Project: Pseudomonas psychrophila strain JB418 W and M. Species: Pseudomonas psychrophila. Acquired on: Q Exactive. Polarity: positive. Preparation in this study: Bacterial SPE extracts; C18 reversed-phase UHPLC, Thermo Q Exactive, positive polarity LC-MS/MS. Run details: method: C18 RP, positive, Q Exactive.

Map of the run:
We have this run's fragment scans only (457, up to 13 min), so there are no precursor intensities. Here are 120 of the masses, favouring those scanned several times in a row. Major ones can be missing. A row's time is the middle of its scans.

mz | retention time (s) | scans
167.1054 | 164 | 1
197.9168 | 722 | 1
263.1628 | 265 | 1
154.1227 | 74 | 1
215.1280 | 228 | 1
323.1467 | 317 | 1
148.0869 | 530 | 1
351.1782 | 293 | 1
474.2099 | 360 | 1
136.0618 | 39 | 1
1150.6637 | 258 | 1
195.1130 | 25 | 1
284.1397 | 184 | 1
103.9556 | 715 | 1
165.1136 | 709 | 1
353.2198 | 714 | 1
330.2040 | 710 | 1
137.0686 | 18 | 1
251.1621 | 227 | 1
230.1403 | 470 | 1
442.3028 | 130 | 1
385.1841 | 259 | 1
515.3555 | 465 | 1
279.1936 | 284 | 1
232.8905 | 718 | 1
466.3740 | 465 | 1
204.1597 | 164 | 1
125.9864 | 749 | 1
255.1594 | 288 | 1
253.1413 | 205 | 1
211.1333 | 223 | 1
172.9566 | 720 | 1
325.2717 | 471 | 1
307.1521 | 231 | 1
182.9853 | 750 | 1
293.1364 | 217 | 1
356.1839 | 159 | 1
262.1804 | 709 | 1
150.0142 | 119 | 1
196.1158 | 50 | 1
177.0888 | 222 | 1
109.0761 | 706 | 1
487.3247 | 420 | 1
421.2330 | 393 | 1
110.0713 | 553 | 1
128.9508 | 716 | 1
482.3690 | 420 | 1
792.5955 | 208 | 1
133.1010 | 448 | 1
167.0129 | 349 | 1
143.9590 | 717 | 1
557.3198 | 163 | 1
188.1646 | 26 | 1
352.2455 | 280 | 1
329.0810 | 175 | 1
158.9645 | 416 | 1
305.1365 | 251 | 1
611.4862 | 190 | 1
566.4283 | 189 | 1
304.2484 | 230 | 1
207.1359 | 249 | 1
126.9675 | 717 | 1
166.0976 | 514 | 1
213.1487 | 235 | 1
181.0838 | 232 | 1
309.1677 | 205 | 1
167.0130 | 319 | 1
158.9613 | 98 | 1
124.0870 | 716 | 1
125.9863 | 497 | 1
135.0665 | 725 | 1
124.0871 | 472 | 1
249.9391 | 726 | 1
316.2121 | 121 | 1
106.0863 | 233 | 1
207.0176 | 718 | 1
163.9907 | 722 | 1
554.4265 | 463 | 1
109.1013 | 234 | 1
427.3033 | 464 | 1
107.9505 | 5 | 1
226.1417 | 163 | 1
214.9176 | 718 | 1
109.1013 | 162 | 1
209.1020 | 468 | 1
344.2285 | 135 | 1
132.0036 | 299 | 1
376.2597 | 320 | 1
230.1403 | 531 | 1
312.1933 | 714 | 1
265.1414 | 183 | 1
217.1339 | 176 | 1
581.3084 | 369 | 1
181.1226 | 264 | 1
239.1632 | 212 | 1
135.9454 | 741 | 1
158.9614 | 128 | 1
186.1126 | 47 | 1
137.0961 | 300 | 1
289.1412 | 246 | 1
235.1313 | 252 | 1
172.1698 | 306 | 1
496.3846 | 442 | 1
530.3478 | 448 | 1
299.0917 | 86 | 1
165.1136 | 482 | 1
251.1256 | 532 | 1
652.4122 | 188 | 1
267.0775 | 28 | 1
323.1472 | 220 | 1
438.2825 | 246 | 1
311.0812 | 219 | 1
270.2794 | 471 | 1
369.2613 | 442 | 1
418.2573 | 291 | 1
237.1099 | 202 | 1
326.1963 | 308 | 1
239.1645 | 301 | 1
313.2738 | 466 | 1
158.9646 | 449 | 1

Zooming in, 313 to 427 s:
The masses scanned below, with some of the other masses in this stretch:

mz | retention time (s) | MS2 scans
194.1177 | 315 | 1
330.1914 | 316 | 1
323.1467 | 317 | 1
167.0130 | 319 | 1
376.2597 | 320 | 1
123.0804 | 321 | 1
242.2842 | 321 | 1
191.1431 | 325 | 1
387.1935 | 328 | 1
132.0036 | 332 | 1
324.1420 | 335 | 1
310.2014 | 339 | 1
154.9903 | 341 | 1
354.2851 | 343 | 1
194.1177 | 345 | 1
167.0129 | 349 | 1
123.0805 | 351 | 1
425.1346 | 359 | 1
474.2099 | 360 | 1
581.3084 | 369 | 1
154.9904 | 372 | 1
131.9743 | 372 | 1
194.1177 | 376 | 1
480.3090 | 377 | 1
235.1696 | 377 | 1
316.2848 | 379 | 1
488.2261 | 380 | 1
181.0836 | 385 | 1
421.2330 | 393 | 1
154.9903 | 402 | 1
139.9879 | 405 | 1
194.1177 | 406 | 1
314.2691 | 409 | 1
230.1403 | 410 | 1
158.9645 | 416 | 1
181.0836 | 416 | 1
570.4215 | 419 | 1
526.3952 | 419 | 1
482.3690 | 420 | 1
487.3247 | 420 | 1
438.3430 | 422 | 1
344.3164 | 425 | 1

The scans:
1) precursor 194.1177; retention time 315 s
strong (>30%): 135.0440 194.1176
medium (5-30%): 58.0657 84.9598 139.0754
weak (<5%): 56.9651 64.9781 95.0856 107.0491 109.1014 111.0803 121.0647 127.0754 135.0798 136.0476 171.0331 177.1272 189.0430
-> [M]+ of C11H16NO2; best candidate, uncertain: (4-carboxyphenyl)methyl-trimethylazanium, C[N+](C)(C)Cc1ccc(C(=O)O)cc1. (p = 0.55).
Candidates for C11H16NO2 [M]+, with the chance of each:
0.55 (4-carboxyphenyl)methyl-trimethylazanium, C[N+](C)(C)Cc1ccc(C(=O)O)cc1
0.06 (3-carboxyphenyl)methyl-trimethylazanium, C[N+](C)(C)Cc1cccc(C(=O)O)c1
0.39 not listed
Peak assignments:
58.0657 = C3H8N+ (loss of C8H8O2)
107.0491 = C7H7O+ (loss of C4H9NO)
135.0440 = C8H7O2+ (loss of C3H9N)
139.0754 = C8H11O2+ (loss of C3H5N)
194.1176 = C11H16NO2+ (precursor)

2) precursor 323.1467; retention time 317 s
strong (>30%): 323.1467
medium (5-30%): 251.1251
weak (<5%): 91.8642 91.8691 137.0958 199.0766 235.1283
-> Best ion formula, uncertain: C15H24NaO6+. (p = 0.78).
Peak assignments:
137.0958 = C9H13O+ (loss of C6H11NaO5)
199.0766 = C13H11O2+
251.1251 = C12H20NaO4+ (loss of C3H4O2)
323.1467 = C15H24NaO6+ (precursor)

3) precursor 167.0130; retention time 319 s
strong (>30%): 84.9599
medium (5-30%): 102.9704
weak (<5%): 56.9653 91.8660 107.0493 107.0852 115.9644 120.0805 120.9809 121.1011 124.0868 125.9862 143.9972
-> Reads as inorganic or metal-containing ion. (p = 0.80)

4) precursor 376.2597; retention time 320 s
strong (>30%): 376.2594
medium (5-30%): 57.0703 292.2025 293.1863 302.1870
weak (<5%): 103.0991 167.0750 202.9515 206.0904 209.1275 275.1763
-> [M+H]+ of C21H33N3O3, probably CC(C)(C)C(=O)Nc1cc(NC(=O)C(C)(C)C)cc(NC(=O)C(C)(C)C)c1. (p = 0.74).
Candidates for C21H33N3O3 [M+H]+, with the chance of each:
0.74 CC(C)(C)C(=O)Nc1cc(NC(=O)C(C)(C)C)cc(NC(=O)C(C)(C)C)c1
0.26 not listed
Peak assignments:
57.0703 = C4H9+ from *C(C)(C)C
275.1763 = C16H23N2O2+ from *c1cc(NC(=O)C(C)(C)C)cc(NC(=O)C(C)(C)C)c1
292.2025 = C16H26N3O2+ from *Nc1cc(NC(=O)C(C)(C)C)cc(NC(=O)C(C)(C)C)c1
293.1863 = C16H25N2O3+ (loss of C5H9N)
302.1870 = C17H24N3O2+ (loss of C4H10O)
376.2594 = C21H34N3O3+ (precursor)

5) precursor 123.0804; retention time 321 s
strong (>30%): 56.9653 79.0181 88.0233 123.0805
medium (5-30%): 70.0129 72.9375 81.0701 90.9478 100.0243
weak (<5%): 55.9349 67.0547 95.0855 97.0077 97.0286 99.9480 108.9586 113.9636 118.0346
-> Ion C8H11O+, likely [M+H]+ of C8H10O; structure open.

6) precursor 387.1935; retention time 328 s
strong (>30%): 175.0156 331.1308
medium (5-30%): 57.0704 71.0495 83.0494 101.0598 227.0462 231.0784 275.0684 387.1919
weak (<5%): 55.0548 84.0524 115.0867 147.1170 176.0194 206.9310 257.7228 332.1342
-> Best ion formula, uncertain: C21H27N2O5+.

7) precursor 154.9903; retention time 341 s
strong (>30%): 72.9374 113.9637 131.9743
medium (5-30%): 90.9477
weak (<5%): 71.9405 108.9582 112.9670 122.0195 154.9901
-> Reads as inorganic or metal-containing ion. (p = 0.80)

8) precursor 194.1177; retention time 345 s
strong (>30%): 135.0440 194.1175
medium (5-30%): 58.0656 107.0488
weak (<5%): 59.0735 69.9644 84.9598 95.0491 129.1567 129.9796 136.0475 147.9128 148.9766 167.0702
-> [M]+ of C11H16NO2; best candidate, uncertain: (4-carboxyphenyl)methyl-trimethylazanium, C[N+](C)(C)Cc1ccc(C(=O)O)cc1. (p = 0.57).
Candidates for C11H16NO2 [M]+, with the chance of each:
0.57 (4-carboxyphenyl)methyl-trimethylazanium, C[N+](C)(C)Cc1ccc(C(=O)O)cc1
0.06 (3-carboxyphenyl)methyl-trimethylazanium, C[N+](C)(C)Cc1cccc(C(=O)O)c1
0.37 not listed
Peak assignments:
58.0656 = C3H8N+ (loss of C8H8O2)
107.0488 = C7H7O+ (loss of C4H9NO)
135.0440 = C8H7O2+ (loss of C3H9N)
194.1175 = C11H16NO2+ (precursor)

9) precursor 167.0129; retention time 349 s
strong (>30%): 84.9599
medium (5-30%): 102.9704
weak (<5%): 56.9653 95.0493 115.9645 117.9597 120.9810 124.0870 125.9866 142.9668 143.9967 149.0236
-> Reads as inorganic or metal-containing ion. (p = 0.80)

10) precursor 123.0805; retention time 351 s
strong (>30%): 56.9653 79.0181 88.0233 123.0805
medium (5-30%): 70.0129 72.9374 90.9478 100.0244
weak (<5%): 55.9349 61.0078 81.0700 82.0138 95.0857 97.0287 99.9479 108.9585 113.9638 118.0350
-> Ion C8H11O+, likely [M+H]+ of C8H10O; structure open.

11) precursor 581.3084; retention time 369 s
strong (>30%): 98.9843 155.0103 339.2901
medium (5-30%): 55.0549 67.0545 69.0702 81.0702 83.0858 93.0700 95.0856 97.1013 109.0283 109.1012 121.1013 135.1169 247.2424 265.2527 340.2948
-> A weak lead: LPI 18:1, C27H51O12P, [M+H-H2O]+. (p = 0.55).
Peak assignments:
55.0549 = C4H7+
67.0545 = C5H7+
69.0702 = C5H9+
81.0702 = C6H9+
83.0858 = C6H11+
93.0700 = C7H9+
95.0856 = C7H11+
97.1013 = C7H13+
98.9843 = H4O4P+
109.0283 = C6H5O2+
109.1012 = C8H13+
121.1013 = C9H13+
135.1169 = C10H15+
155.0103 = C3H8O5P+
247.2424 = C18H31+
265.2527 = C18H33O+
339.2901 = C21H39O3+

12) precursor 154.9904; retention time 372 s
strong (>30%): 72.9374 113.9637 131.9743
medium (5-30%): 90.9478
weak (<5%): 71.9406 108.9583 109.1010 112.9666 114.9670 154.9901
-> Reads as inorganic or metal-containing ion. (p = 0.80)

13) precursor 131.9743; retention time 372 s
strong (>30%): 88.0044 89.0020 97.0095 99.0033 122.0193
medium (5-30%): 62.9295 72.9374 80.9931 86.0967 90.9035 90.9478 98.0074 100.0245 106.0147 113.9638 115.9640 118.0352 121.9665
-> Reads as inorganic or metal-containing ion. A better scan would help confirm this. (p = 0.78)

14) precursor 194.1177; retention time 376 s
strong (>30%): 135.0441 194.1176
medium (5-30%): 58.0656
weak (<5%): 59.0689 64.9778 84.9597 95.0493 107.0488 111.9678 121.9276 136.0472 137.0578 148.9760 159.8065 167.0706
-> [M]+ of C11H16NO2; best candidate, uncertain: (4-carboxyphenyl)methyl-trimethylazanium, C[N+](C)(C)Cc1ccc(C(=O)O)cc1. (p = 0.57).
Candidates for C11H16NO2 [M]+, with the chance of each:
0.57 (4-carboxyphenyl)methyl-trimethylazanium, C[N+](C)(C)Cc1ccc(C(=O)O)cc1
0.06 (3-carboxyphenyl)methyl-trimethylazanium, C[N+](C)(C)Cc1cccc(C(=O)O)c1
0.37 not listed
Peak assignments:
58.0656 = C3H8N+ (loss of C8H8O2)
135.0441 = C8H7O2+ (loss of C3H9N)
194.1176 = C11H16NO2+ (precursor)

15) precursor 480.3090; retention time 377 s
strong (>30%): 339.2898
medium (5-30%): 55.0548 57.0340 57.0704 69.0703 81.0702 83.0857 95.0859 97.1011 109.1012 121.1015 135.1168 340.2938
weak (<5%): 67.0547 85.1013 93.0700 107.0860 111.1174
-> [M+H]+ of LPE 18:1, C23H46NO7P (rule-based lipid annotation).
Peak assignments:
55.0548 = C4H7+
57.0340 = C3H5O+
57.0704 = C4H9+
67.0547 = C5H7+
69.0703 = C5H9+
81.0702 = C6H9+
83.0857 = C6H11+
95.0859 = C7H11+
97.1011 = C7H13+
109.1012 = C8H13+
111.1174 = C8H15+
121.1015 = C9H13+
135.1168 = C10H15+
339.2898 = C21H39O3+ (loss of C2H8NO4P)

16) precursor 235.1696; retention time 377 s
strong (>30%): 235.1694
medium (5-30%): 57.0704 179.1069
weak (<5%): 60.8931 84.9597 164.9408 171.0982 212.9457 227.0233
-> [M+H]+ of C15H22O2, probably 3,5-Ditert-butyl-4-hydroxybenzaldehyde, CC(C)(C)c1cc(C=O)cc(C(C)(C)C)c1O. (p = 0.76).
Candidates for C15H22O2 [M+H]+, with the chance of each:
0.76 3,5-Ditert-butyl-4-hydroxybenzaldehyde, CC(C)(C)c1cc(C=O)cc(C(C)(C)C)c1O
0.11 3,5-Di-tert-butylsalicylaldehyde, CC(C)(C)c1cc(C=O)c(O)c(C(C)(C)C)c1
0.13 not listed
Peak assignments:
57.0704 = C4H9+ from *C(C)(C)C
179.1069 = C11H15O2+ from *c1cc(C=O)cc(C(C)(C)C)c1O
235.1694 = C15H23O2+ (precursor)

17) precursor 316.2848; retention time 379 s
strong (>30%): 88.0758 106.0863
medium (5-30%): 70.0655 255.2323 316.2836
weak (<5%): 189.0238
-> Likely N,N-bis(2-hydroxyethyl)tetradecanamide, CCCCCCCCCCCCCC(=O)N(CCO)CCO or a close isomer (C18H37NO3, [M+H]+). (p = 0.73). Class: Fatty Acyls.
Peak assignments:
70.0655 = C4H8N+
88.0758 = C4H10NO+
106.0863 = C4H12NO2+
255.2323 = C16H31O2+ (loss of C2H7NO)
316.2836 = C18H38NO3+ (precursor)

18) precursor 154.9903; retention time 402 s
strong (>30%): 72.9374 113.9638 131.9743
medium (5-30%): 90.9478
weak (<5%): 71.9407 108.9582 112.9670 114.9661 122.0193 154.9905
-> Reads as inorganic or metal-containing ion. (p = 0.80)

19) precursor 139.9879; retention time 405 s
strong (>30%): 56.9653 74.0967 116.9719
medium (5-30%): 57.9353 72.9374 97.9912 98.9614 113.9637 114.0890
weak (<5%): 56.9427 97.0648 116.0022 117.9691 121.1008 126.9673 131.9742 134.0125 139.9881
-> Reads as inorganic or metal-containing ion. (p = 0.80)

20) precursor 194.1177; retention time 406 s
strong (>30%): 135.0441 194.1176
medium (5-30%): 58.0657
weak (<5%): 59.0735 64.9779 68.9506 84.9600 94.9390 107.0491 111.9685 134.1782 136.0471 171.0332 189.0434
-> [M]+ of C11H16NO2; best candidate, uncertain: (4-carboxyphenyl)methyl-trimethylazanium, C[N+](C)(C)Cc1ccc(C(=O)O)cc1. (p = 0.57).
Candidates for C11H16NO2 [M]+, with the chance of each:
0.57 (4-carboxyphenyl)methyl-trimethylazanium, C[N+](C)(C)Cc1ccc(C(=O)O)cc1
0.06 (3-carboxyphenyl)methyl-trimethylazanium, C[N+](C)(C)Cc1cccc(C(=O)O)c1
0.37 not listed
Peak assignments:
58.0657 = C3H8N+ (loss of C8H8O2)
107.0491 = C7H7O+ (loss of C4H9NO)
135.0441 = C8H7O2+ (loss of C3H9N)
194.1176 = C11H16NO2+ (precursor)

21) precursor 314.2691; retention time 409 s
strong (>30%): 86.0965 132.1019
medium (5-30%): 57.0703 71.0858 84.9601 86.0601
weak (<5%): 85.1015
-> Ion C18H36NO3+, likely [M+H]+ of C18H35NO3; structure open. (p = 0.97).
Peak assignments:
57.0703 = C4H9+
71.0858 = C5H11+
85.1015 = C6H13+
86.0601 = C4H8NO+
86.0965 = C5H12N+
132.1019 = C6H14NO2+ (loss of C12H22O)

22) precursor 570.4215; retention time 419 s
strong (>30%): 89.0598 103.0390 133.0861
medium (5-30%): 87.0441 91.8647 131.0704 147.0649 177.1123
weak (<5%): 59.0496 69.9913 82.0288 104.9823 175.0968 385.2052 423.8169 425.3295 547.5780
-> Ion C28H60NO10+, likely [M+NH4]+ of C28H56O10; structure open. (p = 0.97).
Candidates for C28H56O10 [M+NH4]+, with the chance of each:
0.12 CCCCCCCCCCCCOC(=O)COCCOCCOCCOCCOCCOCCOCCO (in silico)
0.05 CCCCCCCCCCCCOCCOCCOCCOCCOCCOCCOCCOCC(=O)O
0.83 not listed
Peak assignments:
59.0496 = C3H7O+
87.0441 = C4H7O2+
89.0598 = C4H9O2+
103.0390 = C4H7O3+
131.0704 = C6H11O3+
133.0861 = C6H13O3+
147.0649 = C6H11O4+
175.0968 = C8H15O4+
177.1123 = C8H17O4+

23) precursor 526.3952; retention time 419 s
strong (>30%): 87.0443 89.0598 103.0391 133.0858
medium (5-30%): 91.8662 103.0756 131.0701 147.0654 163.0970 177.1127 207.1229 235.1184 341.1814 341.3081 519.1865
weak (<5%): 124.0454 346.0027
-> Ion C26H56NO9+, likely [M+NH4]+ of C26H52O9; structure open. (p = 0.98). Class: Carboxylic acids and derivatives.
Candidates for C26H52O9 [M+NH4]+, with the chance of each:
0.12 CCCCCCCCCCCCOC(=O)COCCOCCOCCOCCOCCOCCO (in silico)
0.88 not listed
Peak assignments:
87.0443 = C4H7O2+
89.0598 = C4H9O2+
103.0391 = C4H7O3+
103.0756 = C5H11O2+
131.0701 = C6H11O3+
133.0858 = C6H13O3+
147.0654 = C6H11O4+
163.0970 = C7H15O4+
177.1127 = C8H17O4+
207.1229 = C9H19O5+
235.1184 = C10H19O6+
341.1814 = C14H29O9+ (loss of C12H27N)

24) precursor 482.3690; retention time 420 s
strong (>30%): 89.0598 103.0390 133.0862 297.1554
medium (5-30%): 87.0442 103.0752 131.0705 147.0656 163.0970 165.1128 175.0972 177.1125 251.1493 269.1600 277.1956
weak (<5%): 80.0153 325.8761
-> Ion C24H52NO8+, likely [M+NH4]+ of C24H48O8; structure open. (p = 0.99). Class: Carboxylic acids and derivatives.
Peak assignments:
87.0442 = C4H7O2+
89.0598 = C4H9O2+
103.0390 = C4H7O3+
103.0752 = C5H11O2+
131.0705 = C6H11O3+
133.0862 = C6H13O3+
147.0656 = C6H11O4+
163.0970 = C7H15O4+
165.1128 = C7H17O4+
175.0972 = C8H15O4+
177.1125 = C8H17O4+
251.1493 = C11H23O6+
269.1600 = C11H25O7+
297.1554 = C12H25O8+ (loss of C12H27N)

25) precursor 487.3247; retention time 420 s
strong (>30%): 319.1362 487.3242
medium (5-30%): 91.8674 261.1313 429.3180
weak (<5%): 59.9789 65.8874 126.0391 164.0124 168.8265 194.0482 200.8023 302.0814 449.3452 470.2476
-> Elutes with scan 24, and the two masses fit one molecule, C24H48O8, as [M+NH4]+ there and [M+Na]+ here. So this ion is probably C24H48NaO8+.
Candidates for C24H48O8 [M+Na]+, with the chance of each:
0.28 3,6,9,12,15,18-Hexaoxatriacontanoic acid, CCCCCCCCCCCCOCCOCCOCCOCCOCCOCC(=O)O
0.72 not listed
Peak assignments:
261.1313 = C10H22NaO6+
319.1362 = C12H24NaO8+ (loss of C12H24)
429.3180 = C22H46NaO6+ (loss of C2H2O2)
487.3242 = C24H48NaO8+ (precursor)

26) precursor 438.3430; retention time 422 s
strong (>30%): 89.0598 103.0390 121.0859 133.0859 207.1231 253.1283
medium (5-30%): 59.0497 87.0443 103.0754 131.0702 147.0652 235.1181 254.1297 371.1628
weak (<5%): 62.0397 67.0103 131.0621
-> Ion C22H48NO7+, likely [M+NH4]+ of C22H44O7; structure open. (p = 0.90).
Candidates for C22H44O7 [M+NH4]+, with the chance of each:
0.15 3,6,9,12,15-Pentaoxaheptacosanoicacid, CCCCCCCCCCCCOCCOCCOCCOCCOCC(=O)O
0.04 CCCCCCCCCCCCOC(=O)COCCOCCOCCOCCO (in silico)
0.81 not listed
Peak assignments:
59.0497 = C3H7O+
87.0443 = C4H7O2+
89.0598 = C4H9O2+
103.0390 = C4H7O3+
103.0754 = C5H11O2+
121.0859 = C5H13O3+
131.0702 = C6H11O3+
133.0859 = C6H13O3+
147.0652 = C6H11O4+
207.1231 = C9H19O5+
235.1181 = C10H19O6+
253.1283 = C10H21O7+ (loss of C12H27N)

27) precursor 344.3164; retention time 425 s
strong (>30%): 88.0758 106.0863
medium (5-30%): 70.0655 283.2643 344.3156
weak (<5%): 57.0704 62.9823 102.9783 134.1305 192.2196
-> Likely N,N-bis(2-hydroxyethyl)hexadecanamide, CCCCCCCCCCCCCCCC(=O)N(CCO)CCO or a close isomer (C20H41NO3, [M+H]+). (p = 0.77). Class: Fatty Acyls.
Peak assignments:
70.0655 = C4H8N+
88.0758 = C4H10NO+
106.0863 = C4H12NO2+
283.2643 = C18H35O2+ (loss of C2H7NO)
344.3156 = C20H42NO3+ (precursor)

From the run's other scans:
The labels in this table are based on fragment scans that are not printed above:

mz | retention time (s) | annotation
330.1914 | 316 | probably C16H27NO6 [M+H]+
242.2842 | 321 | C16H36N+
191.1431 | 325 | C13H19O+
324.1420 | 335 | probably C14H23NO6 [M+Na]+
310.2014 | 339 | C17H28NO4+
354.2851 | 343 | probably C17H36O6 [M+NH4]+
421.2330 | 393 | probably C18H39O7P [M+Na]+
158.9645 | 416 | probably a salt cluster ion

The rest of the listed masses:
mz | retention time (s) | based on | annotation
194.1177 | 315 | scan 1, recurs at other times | tentatively (4-carboxyphenyl)methyl-trimethylazanium, C11H16NO2 [M]+, usually a lab contaminant (perhaps background, or a peak's tail)
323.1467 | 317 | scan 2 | tentatively C15H24NaO6+
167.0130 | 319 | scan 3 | probably an inorganic or metal-containing ion
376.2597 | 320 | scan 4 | likely CC(C)(C)C(=O)Nc1cc(NC(=O)C(C)(C)C)cc(NC(=O)C(C)(C)C)c1, C21H33N3O3 [M+H]+, usually a lab contaminant
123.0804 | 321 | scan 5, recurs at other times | probably C8H10O [M+H]+ (perhaps background, or a peak's tail)
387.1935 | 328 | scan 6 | tentatively C21H27N2O5+
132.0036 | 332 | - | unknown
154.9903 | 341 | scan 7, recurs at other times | probably an inorganic or metal-containing ion (perhaps background, or a peak's tail)
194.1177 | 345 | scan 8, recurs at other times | tentatively (4-carboxyphenyl)methyl-trimethylazanium, C11H16NO2 [M]+, usually a lab contaminant (perhaps background, or a peak's tail)
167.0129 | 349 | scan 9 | probably an inorganic or metal-containing ion
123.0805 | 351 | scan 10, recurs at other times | probably C8H10O [M+H]+ (perhaps background, or a peak's tail)
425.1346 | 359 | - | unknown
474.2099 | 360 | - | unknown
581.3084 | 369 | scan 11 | tentatively LPI 18:1, C27H51O12P [M+H-H2O]+
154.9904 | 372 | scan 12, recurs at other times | probably an inorganic or metal-containing ion (perhaps background, or a peak's tail)
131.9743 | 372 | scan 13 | probably an inorganic or metal-containing ion
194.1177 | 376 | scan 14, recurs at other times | tentatively (4-carboxyphenyl)methyl-trimethylazanium, C11H16NO2 [M]+, usually a lab contaminant (perhaps background, or a peak's tail)
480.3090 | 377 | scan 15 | LPE 18:1, C23H46NO7P [M+H]+
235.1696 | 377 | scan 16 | likely 3,5-Ditert-butyl-4-hydroxybenzaldehyde, C15H22O2 [M+H]+, usually a lab contaminant
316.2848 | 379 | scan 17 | likely N,N-bis(2-hydroxyethyl)tetradecanamide or an isomer, C18H37NO3 [M+H]+, usually a lab contaminant
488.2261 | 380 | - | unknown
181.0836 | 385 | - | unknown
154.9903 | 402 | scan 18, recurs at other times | probably an inorganic or metal-containing ion (perhaps background, or a peak's tail)
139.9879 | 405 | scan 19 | probably an inorganic or metal-containing ion
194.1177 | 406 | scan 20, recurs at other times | tentatively (4-carboxyphenyl)methyl-trimethylazanium, C11H16NO2 [M]+, usually a lab contaminant (perhaps background, or a peak's tail)
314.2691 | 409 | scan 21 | probably C18H35NO3 [M+H]+
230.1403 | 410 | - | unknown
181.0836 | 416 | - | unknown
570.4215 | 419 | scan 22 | probably C28H56O10 [M+NH4]+
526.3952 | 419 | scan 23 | probably C26H52O9 [M+NH4]+
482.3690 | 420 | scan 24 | probably C24H48O8 [M+NH4]+
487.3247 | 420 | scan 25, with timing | probably [M+Na]+ of the molecule that gives 482.3690 (C24H48O8)
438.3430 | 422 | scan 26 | probably C22H44O7 [M+NH4]+
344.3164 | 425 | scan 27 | likely N,N-bis(2-hydroxyethyl)hexadecanamide or an isomer, C20H41NO3 [M+H]+, usually a lab contaminant

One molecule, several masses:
- At 420 s, 2 masses probably come from one molecule, C24H48O8: 482.3690 [M+NH4]+ and 487.3247 [M+Na]+.